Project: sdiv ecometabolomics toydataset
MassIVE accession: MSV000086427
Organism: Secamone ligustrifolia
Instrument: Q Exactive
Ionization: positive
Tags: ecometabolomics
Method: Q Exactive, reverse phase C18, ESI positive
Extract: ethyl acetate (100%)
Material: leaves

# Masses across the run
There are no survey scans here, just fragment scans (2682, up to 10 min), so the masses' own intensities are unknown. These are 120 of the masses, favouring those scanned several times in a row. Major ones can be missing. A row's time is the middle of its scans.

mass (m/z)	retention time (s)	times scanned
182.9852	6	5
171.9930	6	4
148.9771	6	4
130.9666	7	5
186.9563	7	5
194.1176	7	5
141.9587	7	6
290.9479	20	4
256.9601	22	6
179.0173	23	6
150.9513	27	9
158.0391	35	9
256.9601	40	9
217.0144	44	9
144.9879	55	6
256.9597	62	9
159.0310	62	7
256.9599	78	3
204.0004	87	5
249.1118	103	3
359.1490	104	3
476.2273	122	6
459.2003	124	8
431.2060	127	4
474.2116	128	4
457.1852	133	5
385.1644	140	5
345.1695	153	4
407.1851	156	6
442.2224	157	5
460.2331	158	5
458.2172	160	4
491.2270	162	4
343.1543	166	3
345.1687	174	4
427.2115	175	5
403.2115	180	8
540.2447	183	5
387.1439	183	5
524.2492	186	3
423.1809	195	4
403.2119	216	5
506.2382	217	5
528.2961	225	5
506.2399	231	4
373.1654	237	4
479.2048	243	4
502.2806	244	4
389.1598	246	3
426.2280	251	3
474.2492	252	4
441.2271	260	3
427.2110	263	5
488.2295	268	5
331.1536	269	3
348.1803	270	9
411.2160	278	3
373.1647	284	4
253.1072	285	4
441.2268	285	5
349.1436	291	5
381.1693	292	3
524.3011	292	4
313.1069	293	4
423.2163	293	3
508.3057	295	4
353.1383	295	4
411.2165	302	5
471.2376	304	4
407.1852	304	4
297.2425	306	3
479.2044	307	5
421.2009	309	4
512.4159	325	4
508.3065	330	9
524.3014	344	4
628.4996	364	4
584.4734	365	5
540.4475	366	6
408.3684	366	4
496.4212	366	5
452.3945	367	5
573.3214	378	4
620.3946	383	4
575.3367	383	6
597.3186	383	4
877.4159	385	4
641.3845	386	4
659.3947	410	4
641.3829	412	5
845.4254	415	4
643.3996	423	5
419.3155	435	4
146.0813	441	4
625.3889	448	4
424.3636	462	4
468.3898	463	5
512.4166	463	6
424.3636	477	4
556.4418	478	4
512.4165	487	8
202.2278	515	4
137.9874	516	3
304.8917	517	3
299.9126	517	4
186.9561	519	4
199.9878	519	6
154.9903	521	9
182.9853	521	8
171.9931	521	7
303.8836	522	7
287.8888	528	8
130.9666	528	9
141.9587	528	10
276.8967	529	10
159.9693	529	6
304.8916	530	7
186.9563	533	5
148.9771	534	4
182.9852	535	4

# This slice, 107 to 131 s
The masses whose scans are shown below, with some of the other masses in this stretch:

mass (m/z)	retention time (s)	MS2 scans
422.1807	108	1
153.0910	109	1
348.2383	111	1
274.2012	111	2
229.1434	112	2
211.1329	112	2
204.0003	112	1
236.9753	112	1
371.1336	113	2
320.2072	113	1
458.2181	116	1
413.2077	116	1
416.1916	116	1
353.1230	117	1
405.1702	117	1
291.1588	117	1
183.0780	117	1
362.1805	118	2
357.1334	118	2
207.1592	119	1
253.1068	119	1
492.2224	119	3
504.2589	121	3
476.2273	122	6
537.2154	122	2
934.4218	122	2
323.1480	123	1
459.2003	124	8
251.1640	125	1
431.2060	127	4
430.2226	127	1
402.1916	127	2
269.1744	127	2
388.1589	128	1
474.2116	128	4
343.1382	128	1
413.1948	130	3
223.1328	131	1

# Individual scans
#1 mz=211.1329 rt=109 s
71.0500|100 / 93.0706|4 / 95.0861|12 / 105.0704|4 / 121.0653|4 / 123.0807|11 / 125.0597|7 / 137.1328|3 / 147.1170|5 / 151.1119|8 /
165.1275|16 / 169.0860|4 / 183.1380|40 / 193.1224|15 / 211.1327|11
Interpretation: Ion formula C12H19O3+; adduct and structure open. (p = 0.99).
Annotated peaks:
  71.0500 C4H7O+
  95.0861 C7H11+
  123.0807 C8H11O+
  125.0597 C7H9O2+
  147.1170 C11H15+
  151.1119 C10H15O+
  165.1275 C11H17O+
  169.0860 C9H13O3+
  183.1380 C11H19O2+
  193.1224 C12H17O2+
  211.1327 C12H19O3+ (precursor)

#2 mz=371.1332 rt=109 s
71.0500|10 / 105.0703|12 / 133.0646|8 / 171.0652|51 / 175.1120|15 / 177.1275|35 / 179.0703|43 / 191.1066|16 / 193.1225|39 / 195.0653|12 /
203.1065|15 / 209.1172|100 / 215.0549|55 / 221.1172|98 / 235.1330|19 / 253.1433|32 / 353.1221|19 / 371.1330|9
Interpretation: Ion formula C17H23O9+; adduct and structure open. (p = 0.98).
Annotated peaks:
  71.0500 C4H7O+
  105.0703 C8H9+
  133.0646 C9H9O+
  171.0652 C8H11O4+
  175.1120 C12H15O+
  177.1275 C12H17O+
  179.0703 C10H11O3+
  191.1066 C12H15O2+
  193.1225 C12H17O2+
  195.0653 C10H11O4+
  203.1065 C13H15O2+
  209.1172 C12H17O3+
  215.0549 C9H11O6+
  221.1172 C13H17O3+
  235.1330 C14H19O3+
  371.1330 C17H23O9+ (precursor)

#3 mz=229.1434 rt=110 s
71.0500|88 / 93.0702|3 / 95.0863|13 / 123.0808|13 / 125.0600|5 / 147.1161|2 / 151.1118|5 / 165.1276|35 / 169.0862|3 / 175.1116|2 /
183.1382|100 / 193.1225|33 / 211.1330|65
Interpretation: C12H21O4+; most likely C12H20O4 as [M+H]+. No structure assigned. (p = 0.96).
Annotated peaks:
  71.0500 C4H7O+
  95.0863 C7H11+
  123.0808 C8H11O+
  125.0600 C7H9O2+
  151.1118 C10H15O+
  165.1276 C11H17O+
  183.1382 C11H19O2+
  193.1225 C12H17O2+
  211.1330 C12H19O3+

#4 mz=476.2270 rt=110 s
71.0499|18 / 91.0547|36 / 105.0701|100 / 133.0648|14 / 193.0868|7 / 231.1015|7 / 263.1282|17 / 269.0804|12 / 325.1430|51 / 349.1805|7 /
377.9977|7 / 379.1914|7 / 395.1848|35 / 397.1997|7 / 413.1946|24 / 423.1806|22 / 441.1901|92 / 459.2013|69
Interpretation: C25H34NO8+; most likely C25H30O8 as [M+NH4]+. No structure assigned. (p = 0.96).
Annotated peaks:
  71.0499 C4H7O+
  91.0547 C7H7+
  105.0701 C8H9+
  133.0648 C9H9O+
  193.0868 C11H13O3+
  263.1282 C15H19O4+
  349.1805 C23H25O3+
  379.1914 C24H27O4+
  423.1806 C25H27O6+
  459.2013 C25H31O8+

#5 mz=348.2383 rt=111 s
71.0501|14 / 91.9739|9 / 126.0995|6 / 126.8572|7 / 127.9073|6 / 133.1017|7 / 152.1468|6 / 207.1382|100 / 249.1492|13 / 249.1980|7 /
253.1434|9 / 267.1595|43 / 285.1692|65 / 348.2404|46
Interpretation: Tentative composition C17H34NO6+. Another ion of the same compound would help confirm this.

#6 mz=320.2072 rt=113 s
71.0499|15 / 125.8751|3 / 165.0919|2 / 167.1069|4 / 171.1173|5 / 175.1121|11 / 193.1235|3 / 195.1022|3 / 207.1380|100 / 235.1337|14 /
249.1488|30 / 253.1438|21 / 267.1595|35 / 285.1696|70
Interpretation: Tentative composition C15H30NO6+. (p = 0.79).
Annotated peaks:
  71.0499 C4H7O+
  171.1173 C13H15+
  175.1121 C12H15O+
  207.1380 C13H19O2+
  235.1337 C14H19O3+
  249.1488 C15H21O3+
  253.1438 C14H21O4+
  267.1595 C15H23O4+
  285.1696 C15H25O5+

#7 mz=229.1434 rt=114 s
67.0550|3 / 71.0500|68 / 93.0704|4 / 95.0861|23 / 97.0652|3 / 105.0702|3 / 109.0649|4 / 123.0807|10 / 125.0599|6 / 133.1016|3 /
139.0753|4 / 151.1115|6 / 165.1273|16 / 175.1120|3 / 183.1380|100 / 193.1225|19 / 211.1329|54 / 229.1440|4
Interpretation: C12H21O4+; most likely C12H20O4 as [M+H]+. No structure assigned. (p = 0.96).
Annotated peaks:
  71.0500 C4H7O+
  95.0861 C7H11+
  123.0807 C8H11O+
  125.0599 C7H9O2+
  139.0753 C8H11O2+
  151.1115 C10H15O+
  165.1273 C11H17O+
  183.1380 C11H19O2+
  193.1225 C12H17O2+
  211.1329 C12H19O3+
  229.1440 C12H21O4+ (precursor)

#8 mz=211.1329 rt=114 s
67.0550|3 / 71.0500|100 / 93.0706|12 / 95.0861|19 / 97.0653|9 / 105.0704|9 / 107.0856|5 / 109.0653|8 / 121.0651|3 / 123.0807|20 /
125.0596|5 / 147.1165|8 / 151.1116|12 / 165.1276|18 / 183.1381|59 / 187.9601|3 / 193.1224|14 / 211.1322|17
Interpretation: Appears at about the same time as scan 3, and together they fit one molecule, C12H20O4, as [M+H]+ there and [M+H-H2O]+ here. The ion is then C12H19O3+.
Annotated peaks:
  71.0500 C4H7O+
  93.0706 C7H9+
  95.0861 C7H11+
  97.0653 C6H9O+
  105.0704 C8H9+
  107.0856 C8H11+
  109.0653 C7H9O+
  123.0807 C8H11O+
  125.0596 C7H9O2+
  147.1165 C11H15+
  151.1116 C10H15O+
  165.1276 C11H17O+
  183.1381 C11H19O2+
  193.1224 C12H17O2+
  211.1322 C12H19O3+ (precursor)

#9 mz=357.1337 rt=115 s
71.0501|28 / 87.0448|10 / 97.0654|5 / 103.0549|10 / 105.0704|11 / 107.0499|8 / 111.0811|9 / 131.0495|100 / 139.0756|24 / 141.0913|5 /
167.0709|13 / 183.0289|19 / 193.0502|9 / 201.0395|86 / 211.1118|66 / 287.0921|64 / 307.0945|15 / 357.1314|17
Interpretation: Ion formula C20H21O6+; adduct and structure open. (p = 0.95).
Annotated peaks:
  71.0501 C4H7O+
  87.0448 C4H7O2+
  97.0654 C6H9O+
  103.0549 C8H7+
  105.0704 C8H9+
  107.0499 C7H7O+
  111.0811 C7H11O+
  131.0495 C9H7O+
  139.0756 C8H11O2+
  141.0913 C8H13O2+
  167.0709 C9H11O3+
  183.0289 C8H7O5+
  193.0502 C10H9O4+
  201.0395 C8H9O6+
  211.1118 C15H15O+
  287.0921 C16H15O5+
  357.1314 C20H21O6+ (precursor)

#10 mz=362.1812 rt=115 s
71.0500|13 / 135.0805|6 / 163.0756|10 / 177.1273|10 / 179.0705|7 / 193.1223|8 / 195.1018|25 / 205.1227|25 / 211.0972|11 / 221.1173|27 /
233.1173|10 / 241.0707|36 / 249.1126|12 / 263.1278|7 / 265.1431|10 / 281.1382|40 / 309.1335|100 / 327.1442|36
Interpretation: C16H28NO8+; most likely C16H24O8 as [M+NH4]+. No structure assigned. (p = 0.99).
Annotated peaks:
  71.0500 C4H7O+
  135.0805 C9H11O+
  163.0756 C10H11O2+
  177.1273 C12H17O+
  179.0705 C10H11O3+
  193.1223 C12H17O2+
  195.1018 C11H15O3+
  205.1227 C13H17O2+
  211.0972 C11H15O4+
  221.1173 C13H17O3+
  233.1173 C14H17O3+
  249.1126 C14H17O4+
  263.1278 C15H19O4+
  309.1335 C16H21O6+
  327.1442 C16H23O7+

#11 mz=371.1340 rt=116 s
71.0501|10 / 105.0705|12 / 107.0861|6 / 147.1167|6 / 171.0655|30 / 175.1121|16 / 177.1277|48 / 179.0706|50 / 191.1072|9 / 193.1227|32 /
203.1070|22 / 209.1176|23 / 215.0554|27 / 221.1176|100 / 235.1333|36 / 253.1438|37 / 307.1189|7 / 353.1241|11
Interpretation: Ion formula C17H23O9+; adduct and structure open. (p = 0.98).
Annotated peaks:
  71.0501 C4H7O+
  105.0705 C8H9+
  107.0861 C8H11+
  147.1167 C11H15+
  171.0655 C8H11O4+
  175.1121 C12H15O+
  177.1277 C12H17O+
  179.0706 C10H11O3+
  191.1072 C12H15O2+
  193.1227 C12H17O2+
  203.1070 C13H15O2+
  209.1176 C12H17O3+
  215.0554 C9H11O6+
  221.1176 C13H17O3+
  235.1333 C14H19O3+
  253.1438 C14H21O4+
  307.1189 C16H19O6+
  353.1241 C17H21O8+

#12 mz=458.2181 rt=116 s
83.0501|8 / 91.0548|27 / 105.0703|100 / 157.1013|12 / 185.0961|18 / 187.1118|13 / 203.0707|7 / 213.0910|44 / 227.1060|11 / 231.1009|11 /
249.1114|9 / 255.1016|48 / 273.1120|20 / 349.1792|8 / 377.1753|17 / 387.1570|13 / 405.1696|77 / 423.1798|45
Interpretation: Tentative composition C25H32NO7+. (p = 0.57).
Annotated peaks:
  83.0501 C5H7O+
  91.0548 C7H7+
  105.0703 C8H9+
  157.1013 C12H13+
  185.0961 C13H13O+
  187.1118 C13H15O+
  203.0707 C12H11O3+
  213.0910 C14H13O2+
  255.1016 C16H15O3+
  377.1753 C24H25O4+
  405.1696 C25H25O5+

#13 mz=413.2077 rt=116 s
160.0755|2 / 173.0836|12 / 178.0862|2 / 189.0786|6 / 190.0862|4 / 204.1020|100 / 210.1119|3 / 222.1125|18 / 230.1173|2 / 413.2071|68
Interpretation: Formula C23H28N2O5, ion [M+H]+. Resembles Reserpiline (COC(=O)C1=COC(C)C2CN3CCc4c([nH]c5cc(OC)c(OC)cc45)C3CC12) but not peak for peak; possibly an isomer.
Annotated peaks:
  160.0755 C10H10NO+
  173.0836 C11H11NO+•
  178.0862 C10H12NO2+
  190.0862 C11H12NO2+
  204.1020 C12H14NO2+
  222.1125 C12H16NO3+
  413.2071 C23H29N2O5+ (precursor)

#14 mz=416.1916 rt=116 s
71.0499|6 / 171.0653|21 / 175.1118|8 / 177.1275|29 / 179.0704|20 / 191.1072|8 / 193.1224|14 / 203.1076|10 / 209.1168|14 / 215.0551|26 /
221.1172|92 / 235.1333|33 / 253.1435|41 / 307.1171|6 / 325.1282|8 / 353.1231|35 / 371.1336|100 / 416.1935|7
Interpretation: Tentative composition C19H30NO9+. (p = 0.54).
Annotated peaks:
  71.0499 C4H7O+
  171.0653 C8H11O4+
  175.1118 C12H15O+
  177.1275 C12H17O+
  179.0704 C10H11O3+
  191.1072 C12H15O2+
  193.1224 C12H17O2+
  203.1076 C13H15O2+
  215.0551 C9H11O6+
  221.1172 C13H17O3+
  235.1333 C14H19O3+
  253.1435 C14H21O4+
  325.1282 C16H21O7+
  353.1231 C17H21O8+
  371.1336 C17H23O9+
  416.1935 C19H30NO9+ (precursor)

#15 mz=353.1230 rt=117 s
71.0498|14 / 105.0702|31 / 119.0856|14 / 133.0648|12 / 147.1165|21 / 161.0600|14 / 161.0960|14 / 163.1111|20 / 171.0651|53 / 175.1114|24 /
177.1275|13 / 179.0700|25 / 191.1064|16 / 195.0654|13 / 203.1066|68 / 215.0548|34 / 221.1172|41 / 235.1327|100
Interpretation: C17H21O8+; most likely C17H20O8 as [M+H]+. No structure assigned. (p = 0.71).
Annotated peaks:
  71.0498 C4H7O+
  105.0702 C8H9+
  119.0856 C9H11+
  133.0648 C9H9O+
  147.1165 C11H15+
  161.0600 C10H9O2+
  161.0960 C11H13O+
  171.0651 C8H11O4+
  177.1275 C12H17O+
  195.0654 C10H11O4+
  203.1066 C13H15O2+
  221.1172 C13H17O3+

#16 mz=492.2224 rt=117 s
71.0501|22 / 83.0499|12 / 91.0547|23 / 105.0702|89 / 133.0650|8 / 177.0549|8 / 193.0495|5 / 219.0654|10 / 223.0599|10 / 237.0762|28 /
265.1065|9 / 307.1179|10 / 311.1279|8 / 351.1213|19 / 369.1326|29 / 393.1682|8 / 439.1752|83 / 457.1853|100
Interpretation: C25H34NO9+; most likely C25H30O9 as [M+NH4]+. No structure assigned. (p = 0.77).
Annotated peaks:
  71.0501 C4H7O+
  83.0499 C5H7O+
  91.0547 C7H7+
  105.0702 C8H9+
  133.0650 C9H9O+
  177.0549 C10H9O3+
  193.0495 C10H9O4+
  219.0654 C12H11O4+
  237.0762 C12H13O5+
  307.1179 C16H19O6+
  311.1279 C19H19O4+
  439.1752 C25H27O7+

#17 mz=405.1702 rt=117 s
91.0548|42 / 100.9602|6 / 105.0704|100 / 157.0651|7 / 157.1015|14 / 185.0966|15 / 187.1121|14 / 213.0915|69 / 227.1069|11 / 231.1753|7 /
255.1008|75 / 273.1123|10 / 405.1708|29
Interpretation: Tentative composition C25H25O5+. May be an in-source fragment. (p = 0.65).
Annotated peaks:
  91.0548 C7H7+
  105.0704 C8H9+
  157.0651 C11H9O+
  157.1015 C12H13+
  185.0966 C13H13O+
  187.1121 C13H15O+
  213.0915 C14H13O2+
  227.1069 C15H15O2+
  273.1123 C16H17O4+
  405.1708 C25H25O5+ (precursor)

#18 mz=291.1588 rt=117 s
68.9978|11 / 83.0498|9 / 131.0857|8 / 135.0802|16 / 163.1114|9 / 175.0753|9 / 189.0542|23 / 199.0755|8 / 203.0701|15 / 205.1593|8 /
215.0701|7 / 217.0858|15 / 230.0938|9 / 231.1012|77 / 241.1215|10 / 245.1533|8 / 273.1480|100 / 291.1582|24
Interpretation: Ion formula C17H23O4+; adduct and structure open.

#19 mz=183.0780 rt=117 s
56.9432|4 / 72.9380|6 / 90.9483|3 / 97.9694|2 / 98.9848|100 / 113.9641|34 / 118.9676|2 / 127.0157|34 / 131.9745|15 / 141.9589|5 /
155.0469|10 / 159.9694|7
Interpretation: Triethyl phosphate, CCOP(=O)(OCC)OCC; C6H15O4P, [M+H]+. No standard was run. (p = 0.97). Class: Organic phosphoric acids and derivatives.
Annotated peaks:
  98.9848 H4O4P+
  127.0157 C2H8O4P+
  155.0469 C4H12O4P+
Structure candidates for C6H15O4P [M+H]+, most likely first:
  Triethyl phosphate, CCOP(=O)(OCC)OCC: 97%
  something else: 3%

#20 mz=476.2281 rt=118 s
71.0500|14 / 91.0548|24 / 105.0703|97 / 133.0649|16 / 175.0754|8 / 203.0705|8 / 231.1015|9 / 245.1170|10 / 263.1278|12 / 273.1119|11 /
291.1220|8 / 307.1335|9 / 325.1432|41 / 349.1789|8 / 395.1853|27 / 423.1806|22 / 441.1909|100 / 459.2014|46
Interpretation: C25H34NO8+; most likely C25H30O8 as [M+NH4]+. No structure assigned. (p = 0.98).
Annotated peaks:
  71.0500 C4H7O+
  91.0548 C7H7+
  105.0703 C8H9+
  133.0649 C9H9O+
  175.0754 C11H11O2+
  203.0705 C12H11O3+
  263.1278 C15H19O4+
  395.1853 C24H27O5+
  423.1806 C25H27O6+
  441.1909 C25H29O7+
  459.2014 C25H31O8+

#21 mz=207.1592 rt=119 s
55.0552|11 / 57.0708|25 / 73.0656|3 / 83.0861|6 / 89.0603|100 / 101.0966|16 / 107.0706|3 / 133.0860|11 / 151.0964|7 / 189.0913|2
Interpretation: Triethylene glycol monobutyl ether, CCCCOCCOCCOCCO; C10H22O4, [M+H]+. No standard was run. (p = 0.96). Class: Organooxygen compounds.
Annotated peaks:
  55.0552 C4H7+
  57.0708 C4H9+
  83.0861 C6H11+
  89.0603 C4H9O2+
  101.0966 C6H13O+
  133.0860 C6H13O3+
  151.0964 C6H15O4+
Structure candidates for C10H22O4 [M+H]+, most likely first:
  Triethylene glycol monobutyl ether, CCCCOCCOCCOCCO: 96%
  something else: 4%

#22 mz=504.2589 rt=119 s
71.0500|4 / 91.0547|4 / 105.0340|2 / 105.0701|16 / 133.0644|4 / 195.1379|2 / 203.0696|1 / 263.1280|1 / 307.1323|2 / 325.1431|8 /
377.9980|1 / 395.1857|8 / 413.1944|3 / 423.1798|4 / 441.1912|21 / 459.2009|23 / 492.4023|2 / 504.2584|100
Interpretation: Small ions: 105.0701 C8H9+, 91.0547 C7H7+, 71.0500 C4H7O+. Commonly read as 91.0547 (benzyl or tropylium), though other structures fit. No formula scored well. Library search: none.

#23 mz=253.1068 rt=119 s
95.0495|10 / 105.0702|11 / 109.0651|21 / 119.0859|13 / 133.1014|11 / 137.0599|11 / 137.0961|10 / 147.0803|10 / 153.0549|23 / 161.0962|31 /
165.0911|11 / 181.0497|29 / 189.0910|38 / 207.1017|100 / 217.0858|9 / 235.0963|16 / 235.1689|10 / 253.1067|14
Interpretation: C13H17O5+; most likely C13H16O5 as [M+H]+. No structure assigned. (p = 0.82).
Annotated peaks:
  95.0495 C6H7O+
  105.0702 C8H9+
  109.0651 C7H9O+
  119.0859 C9H11+
  133.1014 C10H13+
  137.0599 C8H9O2+
  137.0961 C9H13O+
  147.0803 C10H11O+
  153.0549 C8H9O3+
  161.0962 C11H13O+
  165.0911 C10H13O2+
  181.0497 C9H9O4+
  189.0910 C12H13O2+
  207.1017 C12H15O3+
  217.0858 C13H13O3+
  253.1067 C13H17O5+ (precursor)

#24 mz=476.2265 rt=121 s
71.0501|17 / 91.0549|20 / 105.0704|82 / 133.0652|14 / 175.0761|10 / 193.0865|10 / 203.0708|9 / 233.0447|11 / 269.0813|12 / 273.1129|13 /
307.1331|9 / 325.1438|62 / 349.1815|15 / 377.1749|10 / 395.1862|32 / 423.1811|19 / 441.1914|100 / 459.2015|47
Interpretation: C25H34NO8+; most likely C25H30O8 as [M+NH4]+. No structure assigned. (p = 0.98).
Annotated peaks:
  71.0501 C4H7O+
  91.0549 C7H7+
  105.0704 C8H9+
  133.0652 C9H9O+
  175.0761 C11H11O2+
  193.0865 C11H13O3+
  203.0708 C12H11O3+
  233.0447 C12H9O5+
  269.0813 C16H13O4+
  273.1129 C16H17O4+
  325.1438 C20H21O4+
  349.1815 C23H25O3+
  377.1749 C24H25O4+
  395.1862 C24H27O5+
  423.1811 C25H27O6+
  441.1914 C25H29O7+
  459.2015 C25H31O8+

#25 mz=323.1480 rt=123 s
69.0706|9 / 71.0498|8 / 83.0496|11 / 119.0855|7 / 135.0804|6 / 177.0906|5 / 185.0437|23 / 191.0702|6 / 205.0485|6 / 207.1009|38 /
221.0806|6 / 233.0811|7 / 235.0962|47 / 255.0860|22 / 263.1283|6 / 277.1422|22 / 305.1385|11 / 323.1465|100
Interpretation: Mass differences fit H2O to 305.1385, C2H4O2 to 263.1283, C5H8 to 255.0860, C6H10O4 to 177.0906. Small ions: 119.0855 C9H11+, 83.0496 C5H7O+, 71.0498 C4H7O+, 69.0706 C5H9+. No formula scored well. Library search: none.

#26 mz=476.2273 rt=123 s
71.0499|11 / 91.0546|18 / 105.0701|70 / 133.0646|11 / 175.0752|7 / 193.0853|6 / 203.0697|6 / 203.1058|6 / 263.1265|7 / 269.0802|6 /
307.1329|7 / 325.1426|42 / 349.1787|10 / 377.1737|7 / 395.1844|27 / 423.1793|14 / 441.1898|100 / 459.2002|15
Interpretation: Small ions: 105.0701 C8H9+, 91.0546 C7H7+, 71.0499 C4H7O+. Commonly read as 91.0546 (benzyl or tropylium), though other structures fit. No formula scored well. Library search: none.

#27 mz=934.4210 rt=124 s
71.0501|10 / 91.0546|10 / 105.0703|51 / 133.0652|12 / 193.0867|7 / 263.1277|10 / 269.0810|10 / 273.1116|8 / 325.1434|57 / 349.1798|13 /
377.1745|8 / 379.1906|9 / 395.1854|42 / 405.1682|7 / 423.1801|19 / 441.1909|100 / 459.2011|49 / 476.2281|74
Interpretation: This mass peaks at the same time as that of scan 4, and together they fit one molecule, C25H30O8, as [M+NH4]+ there and [2M+NH4]+ here. Going by this scan only: Small ions: 105.0703 C8H9+, 91.0546 C7H7+, 71.0501 C4H7O+. No formula scored well. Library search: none.

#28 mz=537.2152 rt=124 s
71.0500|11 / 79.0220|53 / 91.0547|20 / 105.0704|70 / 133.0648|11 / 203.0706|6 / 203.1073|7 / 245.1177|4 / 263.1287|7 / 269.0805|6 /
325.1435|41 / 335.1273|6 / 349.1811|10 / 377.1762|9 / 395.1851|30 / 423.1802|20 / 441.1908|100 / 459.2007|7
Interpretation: Small ions: 105.0704 C8H9+, 91.0547 C7H7+, 71.0500 C4H7O+. Commonly read as 91.0547 (benzyl or tropylium), though other structures fit. No formula scored well. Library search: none.

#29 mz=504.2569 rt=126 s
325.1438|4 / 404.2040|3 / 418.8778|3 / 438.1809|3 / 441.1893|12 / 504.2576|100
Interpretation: Tentative composition C25H39NNaO8+.

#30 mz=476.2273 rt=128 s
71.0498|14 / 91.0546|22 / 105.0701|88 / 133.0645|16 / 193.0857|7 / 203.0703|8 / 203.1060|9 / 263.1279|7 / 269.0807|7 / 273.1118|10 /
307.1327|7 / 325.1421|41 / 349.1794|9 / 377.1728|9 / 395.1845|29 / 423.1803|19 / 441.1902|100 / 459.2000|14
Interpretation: Small ions: 105.0701 C8H9+, 91.0546 C7H7+, 71.0498 C4H7O+. Commonly read as 91.0546 (benzyl or tropylium), though other structures fit. No formula scored well. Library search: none.

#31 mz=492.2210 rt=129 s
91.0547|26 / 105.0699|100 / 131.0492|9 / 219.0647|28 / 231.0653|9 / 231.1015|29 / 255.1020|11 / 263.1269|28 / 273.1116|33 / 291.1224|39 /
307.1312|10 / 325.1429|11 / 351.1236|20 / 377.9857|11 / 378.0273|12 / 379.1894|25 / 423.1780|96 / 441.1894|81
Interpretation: Small ions: 105.0699 C8H9+, 91.0547 C7H7+. Commonly read as 91.0547 (benzyl or tropylium), though other structures fit. No formula scored well. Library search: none.

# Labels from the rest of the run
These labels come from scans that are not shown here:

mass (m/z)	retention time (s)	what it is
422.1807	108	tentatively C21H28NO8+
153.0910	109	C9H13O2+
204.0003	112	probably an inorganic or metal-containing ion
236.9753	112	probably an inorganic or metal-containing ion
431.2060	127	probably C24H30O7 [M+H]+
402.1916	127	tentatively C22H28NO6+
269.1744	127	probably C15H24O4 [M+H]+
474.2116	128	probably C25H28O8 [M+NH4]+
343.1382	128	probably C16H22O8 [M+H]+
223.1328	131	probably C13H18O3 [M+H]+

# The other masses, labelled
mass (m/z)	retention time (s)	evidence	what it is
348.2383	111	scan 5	tentatively C17H34NO6+
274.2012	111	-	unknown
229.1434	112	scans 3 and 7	probably C12H20O4 [M+H]+
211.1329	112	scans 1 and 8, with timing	probably [M+H-H2O]+ of the molecule that gives 229.1434 (C12H20O4)
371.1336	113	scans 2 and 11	C17H23O9+
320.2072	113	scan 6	tentatively C15H30NO6+
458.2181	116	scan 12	tentatively C25H32NO7+
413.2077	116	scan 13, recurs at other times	tentatively Reserpiline or an isomer, C23H28N2O5 [M+H]+ (perhaps background, or a peak's tail)
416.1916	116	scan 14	tentatively C19H30NO9+
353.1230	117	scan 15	probably C17H20O8 [M+H]+
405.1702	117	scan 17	tentatively C25H25O5+
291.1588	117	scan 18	probably C17H23O4+
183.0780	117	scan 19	Triethyl phosphate, C6H15O4P [M+H]+, usually a lab contaminant
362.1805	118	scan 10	probably C16H24O8 [M+NH4]+
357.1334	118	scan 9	C20H21O6+
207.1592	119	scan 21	Triethylene glycol monobutyl ether, C10H22O4 [M+H]+, usually a lab contaminant
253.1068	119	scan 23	probably C13H16O5 [M+H]+
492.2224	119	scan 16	probably C25H30O9 [M+NH4]+
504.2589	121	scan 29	tentatively C25H39NNaO8+
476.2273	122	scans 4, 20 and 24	probably C25H30O8 [M+NH4]+
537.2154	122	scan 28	unknown
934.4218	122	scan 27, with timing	probably [2M+NH4]+ of the molecule that gives 476.2273 (C25H30O8)
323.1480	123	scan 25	unknown
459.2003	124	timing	probably [M+H]+ of the molecule that gives 476.2273 (C25H30O8)
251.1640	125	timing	probably [M+H-H2O]+ of the molecule that gives 269.1744 (C15H24O4)
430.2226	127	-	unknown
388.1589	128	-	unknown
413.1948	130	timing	probably [M+H-H2O]+ of the molecule that gives 431.2060 (C24H30O7)

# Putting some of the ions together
- At 112 s, 2 masses probably come from one molecule, C12H20O4: 229.1434 [M+H]+ and 211.1329 [M+H-H2O]+.
- At 122 s, 3 masses probably come from one molecule, C25H30O8: 476.2273 [M+NH4]+, 459.2003 [M+H]+ and 934.4218 [2M+NH4]+.
- At 127 s, 2 masses probably come from one molecule, C24H30O7: 431.2060 [M+H]+ and 413.1948 [M+H-H2O]+.
- At 127 s, 2 masses probably come from one molecule, C15H24O4: 269.1744 [M+H]+ and 251.1640 [M+H-H2O]+.